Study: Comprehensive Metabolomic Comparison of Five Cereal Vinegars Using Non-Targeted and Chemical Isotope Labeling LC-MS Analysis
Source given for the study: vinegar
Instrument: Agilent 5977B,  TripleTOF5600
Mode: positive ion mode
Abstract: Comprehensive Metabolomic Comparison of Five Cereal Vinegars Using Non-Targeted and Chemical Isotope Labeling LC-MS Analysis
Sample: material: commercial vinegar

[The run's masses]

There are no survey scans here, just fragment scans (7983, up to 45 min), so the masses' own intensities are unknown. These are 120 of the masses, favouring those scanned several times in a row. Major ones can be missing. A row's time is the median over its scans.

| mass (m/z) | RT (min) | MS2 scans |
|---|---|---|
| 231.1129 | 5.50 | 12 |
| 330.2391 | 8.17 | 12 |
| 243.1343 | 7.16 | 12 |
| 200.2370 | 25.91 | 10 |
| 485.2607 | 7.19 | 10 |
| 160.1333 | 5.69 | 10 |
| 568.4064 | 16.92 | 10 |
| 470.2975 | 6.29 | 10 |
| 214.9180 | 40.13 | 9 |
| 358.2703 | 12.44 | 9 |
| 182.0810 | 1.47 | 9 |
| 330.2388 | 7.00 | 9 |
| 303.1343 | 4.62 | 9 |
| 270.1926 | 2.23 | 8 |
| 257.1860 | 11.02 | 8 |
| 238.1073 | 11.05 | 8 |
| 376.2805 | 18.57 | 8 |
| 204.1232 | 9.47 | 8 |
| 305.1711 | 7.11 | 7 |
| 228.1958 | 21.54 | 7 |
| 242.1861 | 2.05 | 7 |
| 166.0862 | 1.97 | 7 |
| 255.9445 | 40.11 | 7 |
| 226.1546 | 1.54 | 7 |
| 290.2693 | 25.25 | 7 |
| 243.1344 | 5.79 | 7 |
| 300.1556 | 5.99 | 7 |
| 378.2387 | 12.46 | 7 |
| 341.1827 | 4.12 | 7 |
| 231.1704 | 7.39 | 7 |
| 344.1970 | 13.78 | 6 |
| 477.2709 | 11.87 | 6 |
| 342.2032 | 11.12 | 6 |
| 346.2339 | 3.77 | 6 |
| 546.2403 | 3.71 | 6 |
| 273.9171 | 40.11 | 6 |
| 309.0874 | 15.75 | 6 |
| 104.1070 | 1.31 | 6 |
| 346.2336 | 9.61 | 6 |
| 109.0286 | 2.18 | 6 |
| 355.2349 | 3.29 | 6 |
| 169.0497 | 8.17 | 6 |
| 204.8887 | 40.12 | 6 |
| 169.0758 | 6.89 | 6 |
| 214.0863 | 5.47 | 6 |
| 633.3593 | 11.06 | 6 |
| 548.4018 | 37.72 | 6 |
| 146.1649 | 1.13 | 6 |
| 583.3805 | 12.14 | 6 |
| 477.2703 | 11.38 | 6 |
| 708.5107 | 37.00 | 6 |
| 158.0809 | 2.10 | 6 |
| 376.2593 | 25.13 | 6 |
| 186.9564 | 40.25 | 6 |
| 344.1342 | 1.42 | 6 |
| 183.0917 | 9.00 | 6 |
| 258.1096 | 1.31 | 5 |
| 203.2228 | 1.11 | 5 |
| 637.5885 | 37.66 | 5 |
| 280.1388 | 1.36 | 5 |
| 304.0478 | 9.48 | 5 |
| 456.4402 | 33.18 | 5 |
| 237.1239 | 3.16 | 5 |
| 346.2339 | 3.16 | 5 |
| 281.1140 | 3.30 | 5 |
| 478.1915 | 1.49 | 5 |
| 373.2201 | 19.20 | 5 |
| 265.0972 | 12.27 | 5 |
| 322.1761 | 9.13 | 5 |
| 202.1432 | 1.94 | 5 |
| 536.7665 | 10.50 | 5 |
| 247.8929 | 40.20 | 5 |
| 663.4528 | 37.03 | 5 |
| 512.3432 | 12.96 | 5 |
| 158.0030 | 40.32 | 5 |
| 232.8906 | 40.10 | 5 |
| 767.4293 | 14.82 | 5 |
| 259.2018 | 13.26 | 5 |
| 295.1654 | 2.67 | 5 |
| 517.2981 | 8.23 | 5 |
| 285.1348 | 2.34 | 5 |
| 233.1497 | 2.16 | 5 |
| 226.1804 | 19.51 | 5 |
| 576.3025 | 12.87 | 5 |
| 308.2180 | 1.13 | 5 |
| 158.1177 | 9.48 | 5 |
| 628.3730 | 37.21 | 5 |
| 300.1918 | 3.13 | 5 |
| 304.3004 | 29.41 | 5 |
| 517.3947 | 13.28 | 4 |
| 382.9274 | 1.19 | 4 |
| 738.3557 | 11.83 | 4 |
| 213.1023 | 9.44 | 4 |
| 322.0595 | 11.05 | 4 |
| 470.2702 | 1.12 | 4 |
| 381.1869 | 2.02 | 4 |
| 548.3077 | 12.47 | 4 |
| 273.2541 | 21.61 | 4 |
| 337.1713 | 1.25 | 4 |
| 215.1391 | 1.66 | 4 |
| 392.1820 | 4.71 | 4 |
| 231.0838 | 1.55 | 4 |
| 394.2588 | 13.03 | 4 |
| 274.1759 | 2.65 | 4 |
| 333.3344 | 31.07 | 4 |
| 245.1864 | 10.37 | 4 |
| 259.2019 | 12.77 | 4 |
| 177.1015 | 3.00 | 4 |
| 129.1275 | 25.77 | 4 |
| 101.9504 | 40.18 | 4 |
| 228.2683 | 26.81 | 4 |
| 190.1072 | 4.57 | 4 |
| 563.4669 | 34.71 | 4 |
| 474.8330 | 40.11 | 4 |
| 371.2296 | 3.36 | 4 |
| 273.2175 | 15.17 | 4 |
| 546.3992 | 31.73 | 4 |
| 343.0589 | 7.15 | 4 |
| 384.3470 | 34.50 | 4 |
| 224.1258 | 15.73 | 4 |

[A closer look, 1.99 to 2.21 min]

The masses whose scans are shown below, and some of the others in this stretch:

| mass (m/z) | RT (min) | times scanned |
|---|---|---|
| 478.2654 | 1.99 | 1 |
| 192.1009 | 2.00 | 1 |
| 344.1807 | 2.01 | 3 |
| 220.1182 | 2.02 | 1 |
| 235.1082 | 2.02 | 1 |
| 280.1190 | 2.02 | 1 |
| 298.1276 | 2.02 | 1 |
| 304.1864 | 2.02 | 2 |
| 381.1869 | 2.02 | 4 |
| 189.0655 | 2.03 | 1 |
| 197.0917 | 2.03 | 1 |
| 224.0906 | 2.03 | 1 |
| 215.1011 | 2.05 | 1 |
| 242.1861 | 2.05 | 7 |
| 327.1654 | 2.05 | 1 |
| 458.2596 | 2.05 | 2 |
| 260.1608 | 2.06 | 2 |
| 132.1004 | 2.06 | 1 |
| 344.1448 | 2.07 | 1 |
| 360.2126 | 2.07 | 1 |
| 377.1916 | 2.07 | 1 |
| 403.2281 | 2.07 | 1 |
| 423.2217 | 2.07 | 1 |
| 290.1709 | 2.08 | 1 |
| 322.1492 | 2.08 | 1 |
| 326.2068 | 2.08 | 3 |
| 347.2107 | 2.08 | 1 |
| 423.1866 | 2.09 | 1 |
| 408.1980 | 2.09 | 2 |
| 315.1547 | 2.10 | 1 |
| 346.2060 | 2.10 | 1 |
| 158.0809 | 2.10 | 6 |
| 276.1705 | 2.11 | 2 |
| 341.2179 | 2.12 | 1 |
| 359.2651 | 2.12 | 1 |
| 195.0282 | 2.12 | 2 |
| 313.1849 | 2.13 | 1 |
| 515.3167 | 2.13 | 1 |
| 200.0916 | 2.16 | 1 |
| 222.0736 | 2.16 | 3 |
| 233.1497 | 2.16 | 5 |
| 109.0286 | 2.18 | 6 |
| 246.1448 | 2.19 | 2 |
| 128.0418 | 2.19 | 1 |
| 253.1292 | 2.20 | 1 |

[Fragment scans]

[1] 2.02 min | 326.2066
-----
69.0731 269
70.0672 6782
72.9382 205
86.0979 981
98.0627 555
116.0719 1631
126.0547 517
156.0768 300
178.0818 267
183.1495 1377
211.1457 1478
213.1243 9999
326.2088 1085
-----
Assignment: Tentatively Ile-Pro-Pro, CCC(C)C(N)C(=O)N1CCCC1C(=O)N1CCCC1C(=O)O or a related isomer (C16H27N3O4, [M+H]+). Likely class: Polypeptides.
Fragment ions: 116.0719 C5H10NO2+; 126.0547 C6H8NO2+; 183.1495 C10H19N2O+; 211.1457 C11H19N2O2+; 213.1243 C10H17N2O3+; 326.2088 C16H28N3O4+ (precursor)

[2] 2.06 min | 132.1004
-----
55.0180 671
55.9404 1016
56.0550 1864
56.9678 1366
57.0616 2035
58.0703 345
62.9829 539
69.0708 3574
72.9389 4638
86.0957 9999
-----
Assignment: Precursor loses CH2O2 to 86.0957. By mass alone: 86.0957 C5H12N+. Possible markers: 86.0957 (leucine or isoleucine immonium). Formula: undetermined. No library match.

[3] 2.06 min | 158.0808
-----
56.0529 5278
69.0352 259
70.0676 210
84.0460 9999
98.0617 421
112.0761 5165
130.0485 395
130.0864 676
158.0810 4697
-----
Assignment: Best ion formula, uncertain: C7H12NO3+. This scan alone may not settle the call. Much of the strong signal is not assigned to this ion.

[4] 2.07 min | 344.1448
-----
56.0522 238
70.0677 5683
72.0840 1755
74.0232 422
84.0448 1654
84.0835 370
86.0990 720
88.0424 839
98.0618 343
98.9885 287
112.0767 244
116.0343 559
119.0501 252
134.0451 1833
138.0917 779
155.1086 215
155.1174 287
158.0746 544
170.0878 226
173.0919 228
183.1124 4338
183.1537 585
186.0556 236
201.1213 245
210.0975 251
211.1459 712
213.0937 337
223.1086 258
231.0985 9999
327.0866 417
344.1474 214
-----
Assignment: By mass alone: 116.0343 C4H6NO3+, 84.0448 C4H6NO+. Possible markers: 84.0448 (glutamate or glutamine fragment). Formula: undetermined. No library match.

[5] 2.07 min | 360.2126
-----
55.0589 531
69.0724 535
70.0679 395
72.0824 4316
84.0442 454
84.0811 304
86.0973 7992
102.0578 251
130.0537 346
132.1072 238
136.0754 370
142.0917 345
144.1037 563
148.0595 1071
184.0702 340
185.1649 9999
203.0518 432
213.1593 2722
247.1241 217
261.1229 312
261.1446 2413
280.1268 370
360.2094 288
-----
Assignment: Ion C16H30N3O6+, likely [M+H]+ of C16H29N3O6; structure open. Likely class: Polypeptides.
Fragment ions: 84.0442 C4H6NO+; 86.0973 C5H12N+; 148.0595 C5H10NO4+; 185.1649 C10H21N2O+; 213.1593 C11H21N2O2+; 261.1446 C11H21N2O5+ (loss of C5H9NO); 360.2094 C16H30N3O6+ (precursor)
Possible structures for C16H29N3O6 [M+H]+ (probability): 18% Leu-Val-Glu, CC(C)CC(N)C(=O)NC(C(=O)NC(CCC(=O)O)C(=O)O)C(C)C; 9% Ile-Val-Glu, CCC(C)C(N)C(=O)NC(C(=O)NC(CCC(=O)O)C(=O)O)C(C)C; 4% Val-Leu-Glu, CC(C)CC(NC(=O)C(N)C(C)C)C(=O)NC(CCC(=O)O)C(=O)O; 69% none of these

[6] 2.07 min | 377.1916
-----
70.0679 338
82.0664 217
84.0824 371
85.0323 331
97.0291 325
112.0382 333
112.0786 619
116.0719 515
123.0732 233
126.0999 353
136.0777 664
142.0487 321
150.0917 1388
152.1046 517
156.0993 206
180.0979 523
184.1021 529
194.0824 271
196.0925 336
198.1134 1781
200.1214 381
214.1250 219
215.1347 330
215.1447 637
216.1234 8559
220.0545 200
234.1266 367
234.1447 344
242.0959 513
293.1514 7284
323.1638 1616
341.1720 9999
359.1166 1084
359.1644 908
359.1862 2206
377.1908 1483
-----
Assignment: Ion C16H29N2O8+, likely [M+H]+ of C16H28N2O8; structure open. Likely class: Carboxylic acids and derivatives.
Fragment ions: 116.0719 C5H10NO2+; 150.0917 C9H12NO+; 198.1134 C10H16NO3+; 215.1447 C15H19O+; 216.1234 C10H18NO4+; 293.1514 C15H21N2O4+; 341.1720 C16H25N2O6+ (loss of 2 H2O); 377.1908 C16H29N2O8+ (precursor)
Possible structures for C16H28N2O8 [M+H]+ (probability): 9% CC(C)C(NCC(=O)C(O)C(O)C(O)CO)C(=O)N1CCCC1C(=O)O (in silico); 5% CC(C)C(NCC1(O)OC(CO)C(O)C1O)C(=O)N1CCCC1C(=O)O (in silico); 86% none of these

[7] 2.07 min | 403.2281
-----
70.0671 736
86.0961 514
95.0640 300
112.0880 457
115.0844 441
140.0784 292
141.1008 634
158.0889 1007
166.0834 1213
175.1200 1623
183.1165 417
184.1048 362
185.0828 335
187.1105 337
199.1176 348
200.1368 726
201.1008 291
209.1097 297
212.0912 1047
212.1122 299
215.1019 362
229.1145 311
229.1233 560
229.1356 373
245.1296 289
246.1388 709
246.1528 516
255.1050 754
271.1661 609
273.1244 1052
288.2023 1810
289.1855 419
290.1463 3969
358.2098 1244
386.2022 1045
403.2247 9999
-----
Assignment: Precursor loses NH3 to 386.2022. By mass alone: 86.0961 C5H12N+. Formula: undetermined. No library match.

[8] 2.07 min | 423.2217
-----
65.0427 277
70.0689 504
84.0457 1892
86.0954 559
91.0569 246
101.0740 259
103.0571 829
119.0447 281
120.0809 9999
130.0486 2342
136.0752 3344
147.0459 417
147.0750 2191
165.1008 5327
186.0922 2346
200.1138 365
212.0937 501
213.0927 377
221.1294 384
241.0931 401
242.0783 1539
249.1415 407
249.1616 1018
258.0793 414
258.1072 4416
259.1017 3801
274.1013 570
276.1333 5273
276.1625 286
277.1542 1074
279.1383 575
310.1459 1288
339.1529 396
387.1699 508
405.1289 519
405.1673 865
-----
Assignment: Best ion formula, uncertain: C20H31N4O6+.
Fragment ions: 84.0457 C4H6NO+; 86.0954 C5H12N+; 120.0809 C8H10N+; 136.0752 C8H10NO+; 186.0922 C12H12NO+; 212.0937 C10H14NO4+; 241.0931 C9H13N4O4+; 242.0783 C9H12N3O5+; 249.1616 C14H21N2O2+; 258.1072 C10H16N3O5+; 276.1333 C14H18N3O3+; 277.1542 C15H21N2O3+; 310.1459 C19H20NO3+
Possible structures for C20H30N4O6 [M+H]+ (probability): 14% Tyr-Leu-Gln, CC(C)CC(NC(=O)C(N)Cc1ccc(O)cc1)C(=O)NC(CCC(N)=O)C(=O)O; 3% CCC(CO)C(NC(=O)C(N)Cc1ccccc1)C(=O)NC(CCC(N)=O)C(=O)O (in silico); 83% none of these

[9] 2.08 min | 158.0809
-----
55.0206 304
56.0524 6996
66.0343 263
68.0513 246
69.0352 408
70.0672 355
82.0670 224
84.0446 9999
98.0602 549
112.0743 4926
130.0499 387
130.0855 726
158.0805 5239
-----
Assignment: Composition C7H12NO3+; not identified further. This scan alone may not settle the call.

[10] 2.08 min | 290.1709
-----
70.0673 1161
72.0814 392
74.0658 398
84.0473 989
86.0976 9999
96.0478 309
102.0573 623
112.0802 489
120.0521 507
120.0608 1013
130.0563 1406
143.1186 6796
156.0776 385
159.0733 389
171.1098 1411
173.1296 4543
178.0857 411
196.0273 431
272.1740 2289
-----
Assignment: Ion C12H24N3O5+, likely [M+H]+ of C12H23N3O5; structure open. Likely class: Polypeptides. This scan alone may not settle the call.
Fragment ions: 86.0976 C5H12N+; 143.1186 C7H15N2O+; 173.1296 C8H17N2O2+; 178.0857 C10H12NO2+
Possible structures for C12H23N3O5 [M+H]+ (probability): 41% Ile-Ser-Ala, CCC(C)C(N)C(=O)NC(CO)C(=O)NC(C)C(=O)O; 9% Leu-Ser-Ala, CC(C)CC(N)C(=O)NC(CO)C(=O)NC(C)C(=O)O; 50% none of these

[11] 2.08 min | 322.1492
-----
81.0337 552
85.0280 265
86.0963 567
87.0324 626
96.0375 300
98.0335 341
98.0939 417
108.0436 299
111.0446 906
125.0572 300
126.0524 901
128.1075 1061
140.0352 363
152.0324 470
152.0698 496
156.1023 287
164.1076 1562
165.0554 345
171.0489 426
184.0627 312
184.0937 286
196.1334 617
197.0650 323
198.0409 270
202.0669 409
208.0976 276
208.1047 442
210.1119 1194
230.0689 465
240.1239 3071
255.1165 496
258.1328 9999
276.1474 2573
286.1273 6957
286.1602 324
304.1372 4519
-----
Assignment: Ion C13H24NO8+, likely [M+H]+ of C13H23NO8; structure open. Likely class: Carboxylic acids and derivatives.
Fragment ions: 81.0337 C5H5O+; 86.0963 C5H12N+; 111.0446 C6H7O2+; 128.1075 C7H14NO+; 152.0698 C8H10NO2+; 164.1076 C10H14NO+; 196.1334 C11H18NO2+; 210.1119 C11H16NO3+; 240.1239 C12H18NO4+; 258.1328 C12H20NO5+ (loss of CH2O2 + H2O); 286.1273 C13H20NO6+ (loss of 2 H2O)

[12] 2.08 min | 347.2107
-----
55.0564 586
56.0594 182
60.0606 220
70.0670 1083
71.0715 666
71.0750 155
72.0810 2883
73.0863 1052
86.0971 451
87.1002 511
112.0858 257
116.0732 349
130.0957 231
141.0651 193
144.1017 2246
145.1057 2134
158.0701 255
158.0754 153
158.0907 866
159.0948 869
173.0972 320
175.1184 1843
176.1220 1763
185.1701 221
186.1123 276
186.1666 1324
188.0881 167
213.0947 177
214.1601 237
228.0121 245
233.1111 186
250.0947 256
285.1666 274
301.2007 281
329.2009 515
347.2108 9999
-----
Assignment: Precursor loses H2O to 329.2009. By mass alone: 86.0971 C5H12N+, 72.0810 C4H10N+. Possible markers: 86.0971 (leucine or isoleucine immonium). Tentative formulas, best first: C15H31N4O3S+, score 0.10. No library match.

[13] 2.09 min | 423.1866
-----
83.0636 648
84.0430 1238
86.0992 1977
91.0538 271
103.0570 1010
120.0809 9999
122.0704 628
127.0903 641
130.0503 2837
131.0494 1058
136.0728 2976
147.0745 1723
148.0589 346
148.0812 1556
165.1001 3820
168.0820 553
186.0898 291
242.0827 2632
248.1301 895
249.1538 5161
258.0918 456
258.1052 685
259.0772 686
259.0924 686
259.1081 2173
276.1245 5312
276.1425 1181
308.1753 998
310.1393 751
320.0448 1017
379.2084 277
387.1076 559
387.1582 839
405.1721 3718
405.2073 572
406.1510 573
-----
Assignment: Ion C19H27N4O7+, likely [M+H]+ of C19H26N4O7; structure open.
Fragment ions: 120.0809 C8H10N+; 122.0704 C6H8N3+; 130.0503 C5H8NO3+; 131.0494 C9H7O+; 136.0728 C3H10N3O3+; 168.0820 C12H10N+; 242.0827 C14H12NO3+; 248.1301 C14H18NO3+; 258.0918 C18H12NO+; 259.0924 C10H15N2O6+; 259.1081 C14H15N2O3+; 276.1245 C15H18NO4+; 310.1393 C14H20N3O5+
Possible structures for C19H26N4O7 [M+H]+ (probability): 20% Phe-Glu-Gln, NC(=O)CCC(NC(=O)C(CCC(=O)O)NC(=O)C(N)Cc1ccccc1)C(=O)O; 10% Phe-Gln-Glu, NC(=O)CCC(NC(=O)C(N)Cc1ccccc1)C(=O)NC(CCC(=O)O)C(=O)O; 3% Glu-Phe-Gln, NC(=O)CCC(NC(=O)C(Cc1ccccc1)NC(=O)C(N)CCC(=O)O)C(=O)O; 67% none of these

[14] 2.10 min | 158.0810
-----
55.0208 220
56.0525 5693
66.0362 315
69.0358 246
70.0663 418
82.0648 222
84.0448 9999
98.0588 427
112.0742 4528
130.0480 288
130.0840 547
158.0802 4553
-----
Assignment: Composition C7H12NO3+; not identified further. This scan alone may not settle the call.

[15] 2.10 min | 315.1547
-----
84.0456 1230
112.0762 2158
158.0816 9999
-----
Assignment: Composition C14H23N2O6+; not identified further. Likely class: Carboxylic acids and derivatives.
Fragment ions: 84.0456 C4H6NO+; 112.0762 C6H10NO+; 158.0816 C7H12NO3+

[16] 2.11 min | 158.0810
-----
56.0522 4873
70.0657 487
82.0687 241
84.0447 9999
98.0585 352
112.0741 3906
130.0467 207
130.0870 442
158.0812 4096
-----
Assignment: Likely N-acetylproline, CC(=O)N1CCCC1C(=O)O (C7H11NO3, [M+H]+). Likely class: Carboxylic acids and derivatives. This scan alone may not settle the call.
Fragment ions: 70.0657 C4H8N+ pyrrolinium (proline/pyrrolidine immonium); 84.0447 C4H6NO+ (loss of C3H6O2); 130.0870 C6H12NO2+ (loss of CO); 158.0812 C7H12NO3+ (precursor)
Possible structures for C7H11NO3 [M+H]+ (probability): 76% N-acetylproline, CC(=O)N1CCCC1C(=O)O; 24% none of these

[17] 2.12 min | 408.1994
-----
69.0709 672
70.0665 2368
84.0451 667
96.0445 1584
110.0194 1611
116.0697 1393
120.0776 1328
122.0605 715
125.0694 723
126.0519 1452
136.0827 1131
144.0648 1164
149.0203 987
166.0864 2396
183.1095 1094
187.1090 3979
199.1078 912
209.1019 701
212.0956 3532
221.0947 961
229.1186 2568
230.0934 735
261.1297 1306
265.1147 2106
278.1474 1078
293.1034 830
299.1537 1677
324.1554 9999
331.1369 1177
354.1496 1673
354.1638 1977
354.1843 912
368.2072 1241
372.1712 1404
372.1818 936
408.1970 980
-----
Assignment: By mass alone: 116.0697 C5H10NO2+, 84.0451 C4H6NO+, 69.0709 C5H9+. Formula: undetermined. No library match.

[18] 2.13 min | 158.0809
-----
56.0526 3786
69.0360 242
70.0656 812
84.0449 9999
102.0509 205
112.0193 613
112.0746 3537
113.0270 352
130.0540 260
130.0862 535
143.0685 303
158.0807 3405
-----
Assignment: Likely N-acetylproline, CC(=O)N1CCCC1C(=O)O (C7H11NO3, [M+H]+). This scan alone may not settle the call.
Fragment ions: 70.0656 C4H8N+ pyrrolinium (proline/pyrrolidine immonium); 84.0449 C4H6NO+ (loss of C3H6O2); 130.0862 C6H12NO2+ (loss of CO); 158.0807 C7H12NO3+ (precursor)
Possible structures for C7H11NO3 [M+H]+ (probability): 74% N-acetylproline, CC(=O)N1CCCC1C(=O)O; 26% none of these

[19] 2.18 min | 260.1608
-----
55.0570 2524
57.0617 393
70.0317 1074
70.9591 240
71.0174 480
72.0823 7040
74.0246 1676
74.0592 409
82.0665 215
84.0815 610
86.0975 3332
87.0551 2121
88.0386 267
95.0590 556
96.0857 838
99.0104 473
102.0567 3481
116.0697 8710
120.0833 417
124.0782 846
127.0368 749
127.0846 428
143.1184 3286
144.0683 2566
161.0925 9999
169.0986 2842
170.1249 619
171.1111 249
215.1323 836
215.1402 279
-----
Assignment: Ion C11H22N3O4+, likely [M+H]+ of C11H21N3O4; structure open. Likely class: Carboxylic acids and derivatives.
Fragment ions: 74.0246 C2H4NO2+; 74.0592 C3H8NO+; 84.0815 C5H10N+; 86.0975 C5H12N+; 87.0551 C3H7N2O+; 116.0697 C5H10NO2+; 143.1184 C7H15N2O+; 144.0683 C9H8N2+•; 161.0925 C6H13N2O3+ (loss of C5H9NO); 169.0986 C8H13N2O2+ (loss of C3H9NO2)

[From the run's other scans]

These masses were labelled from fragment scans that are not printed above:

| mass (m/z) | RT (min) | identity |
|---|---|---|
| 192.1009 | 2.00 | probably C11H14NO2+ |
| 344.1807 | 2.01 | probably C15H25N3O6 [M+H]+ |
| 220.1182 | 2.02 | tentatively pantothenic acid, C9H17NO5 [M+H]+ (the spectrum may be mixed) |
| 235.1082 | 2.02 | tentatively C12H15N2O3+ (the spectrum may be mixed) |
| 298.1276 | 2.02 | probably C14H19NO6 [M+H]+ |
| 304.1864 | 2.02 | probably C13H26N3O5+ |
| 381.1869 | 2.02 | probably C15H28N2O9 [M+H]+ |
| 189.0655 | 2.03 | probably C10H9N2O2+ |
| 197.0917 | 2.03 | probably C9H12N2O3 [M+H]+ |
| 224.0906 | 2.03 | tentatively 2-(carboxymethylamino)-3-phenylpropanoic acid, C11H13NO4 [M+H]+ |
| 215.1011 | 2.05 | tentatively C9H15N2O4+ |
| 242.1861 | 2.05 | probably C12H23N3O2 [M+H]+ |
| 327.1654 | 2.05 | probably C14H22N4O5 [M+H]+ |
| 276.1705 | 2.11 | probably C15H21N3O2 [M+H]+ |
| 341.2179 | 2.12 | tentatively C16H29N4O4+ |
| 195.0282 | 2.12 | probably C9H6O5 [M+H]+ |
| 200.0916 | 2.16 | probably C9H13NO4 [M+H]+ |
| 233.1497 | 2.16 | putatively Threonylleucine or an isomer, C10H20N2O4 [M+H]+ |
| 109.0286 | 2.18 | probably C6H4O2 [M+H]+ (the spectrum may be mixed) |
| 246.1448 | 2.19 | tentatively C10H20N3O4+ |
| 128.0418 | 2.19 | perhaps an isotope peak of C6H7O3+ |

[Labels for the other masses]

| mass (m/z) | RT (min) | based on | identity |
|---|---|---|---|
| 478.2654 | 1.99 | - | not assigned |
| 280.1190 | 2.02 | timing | probably [M+H-H2O]+ of the molecule that gives 298.1276 (C14H19NO6) |
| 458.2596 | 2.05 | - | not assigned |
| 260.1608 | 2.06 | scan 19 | probably C11H21N3O4 [M+H]+ |
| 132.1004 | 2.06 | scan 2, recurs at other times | not assigned (perhaps background, or a peak's tail) |
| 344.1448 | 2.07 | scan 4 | not assigned |
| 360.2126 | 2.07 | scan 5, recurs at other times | probably C16H29N3O6 [M+H]+ (perhaps background, or a peak's tail) |
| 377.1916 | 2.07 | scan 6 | probably C16H28N2O8 [M+H]+ |
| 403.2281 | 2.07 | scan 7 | not assigned |
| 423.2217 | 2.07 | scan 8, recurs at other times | tentatively C20H31N4O6+ (perhaps background, or a peak's tail) |
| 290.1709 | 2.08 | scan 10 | probably C12H23N3O5 [M+H]+ |
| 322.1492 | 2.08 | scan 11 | probably C13H23NO8 [M+H]+ |
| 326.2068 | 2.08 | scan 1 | tentatively Ile-Pro-Pro or an isomer, C16H27N3O4 [M+H]+ |
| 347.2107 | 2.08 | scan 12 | not assigned |
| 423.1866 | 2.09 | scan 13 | probably C19H26N4O7 [M+H]+ |
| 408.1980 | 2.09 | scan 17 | not assigned |
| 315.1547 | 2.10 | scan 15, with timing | probably [2M+H]+ of the molecule that gives 158.0809 (likely N-acetylproline) |
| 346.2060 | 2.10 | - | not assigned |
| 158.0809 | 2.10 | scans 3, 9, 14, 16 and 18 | likely N-acetylproline, C7H11NO3 [M+H]+ |
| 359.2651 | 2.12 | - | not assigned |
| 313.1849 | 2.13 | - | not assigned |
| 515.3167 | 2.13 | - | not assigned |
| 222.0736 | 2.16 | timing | probably [M+Na]+ of the molecule that gives 200.0916 (C9H13NO4) |
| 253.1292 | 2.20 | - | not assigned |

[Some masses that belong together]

- At 2.02 min, 2 masses probably come from one molecule, C14H19NO6: 298.1276 [M+H]+ and 280.1190 [M+H-H2O]+.
- At 2.10 min, 2 masses probably come from one molecule, likely N-acetylproline (C7H11NO3): 158.0809 [M+H]+ and 315.1547 [2M+H]+.
- At 2.16 min, 2 masses probably come from one molecule, C9H13NO4: 200.0916 [M+H]+ and 222.0736 [M+Na]+.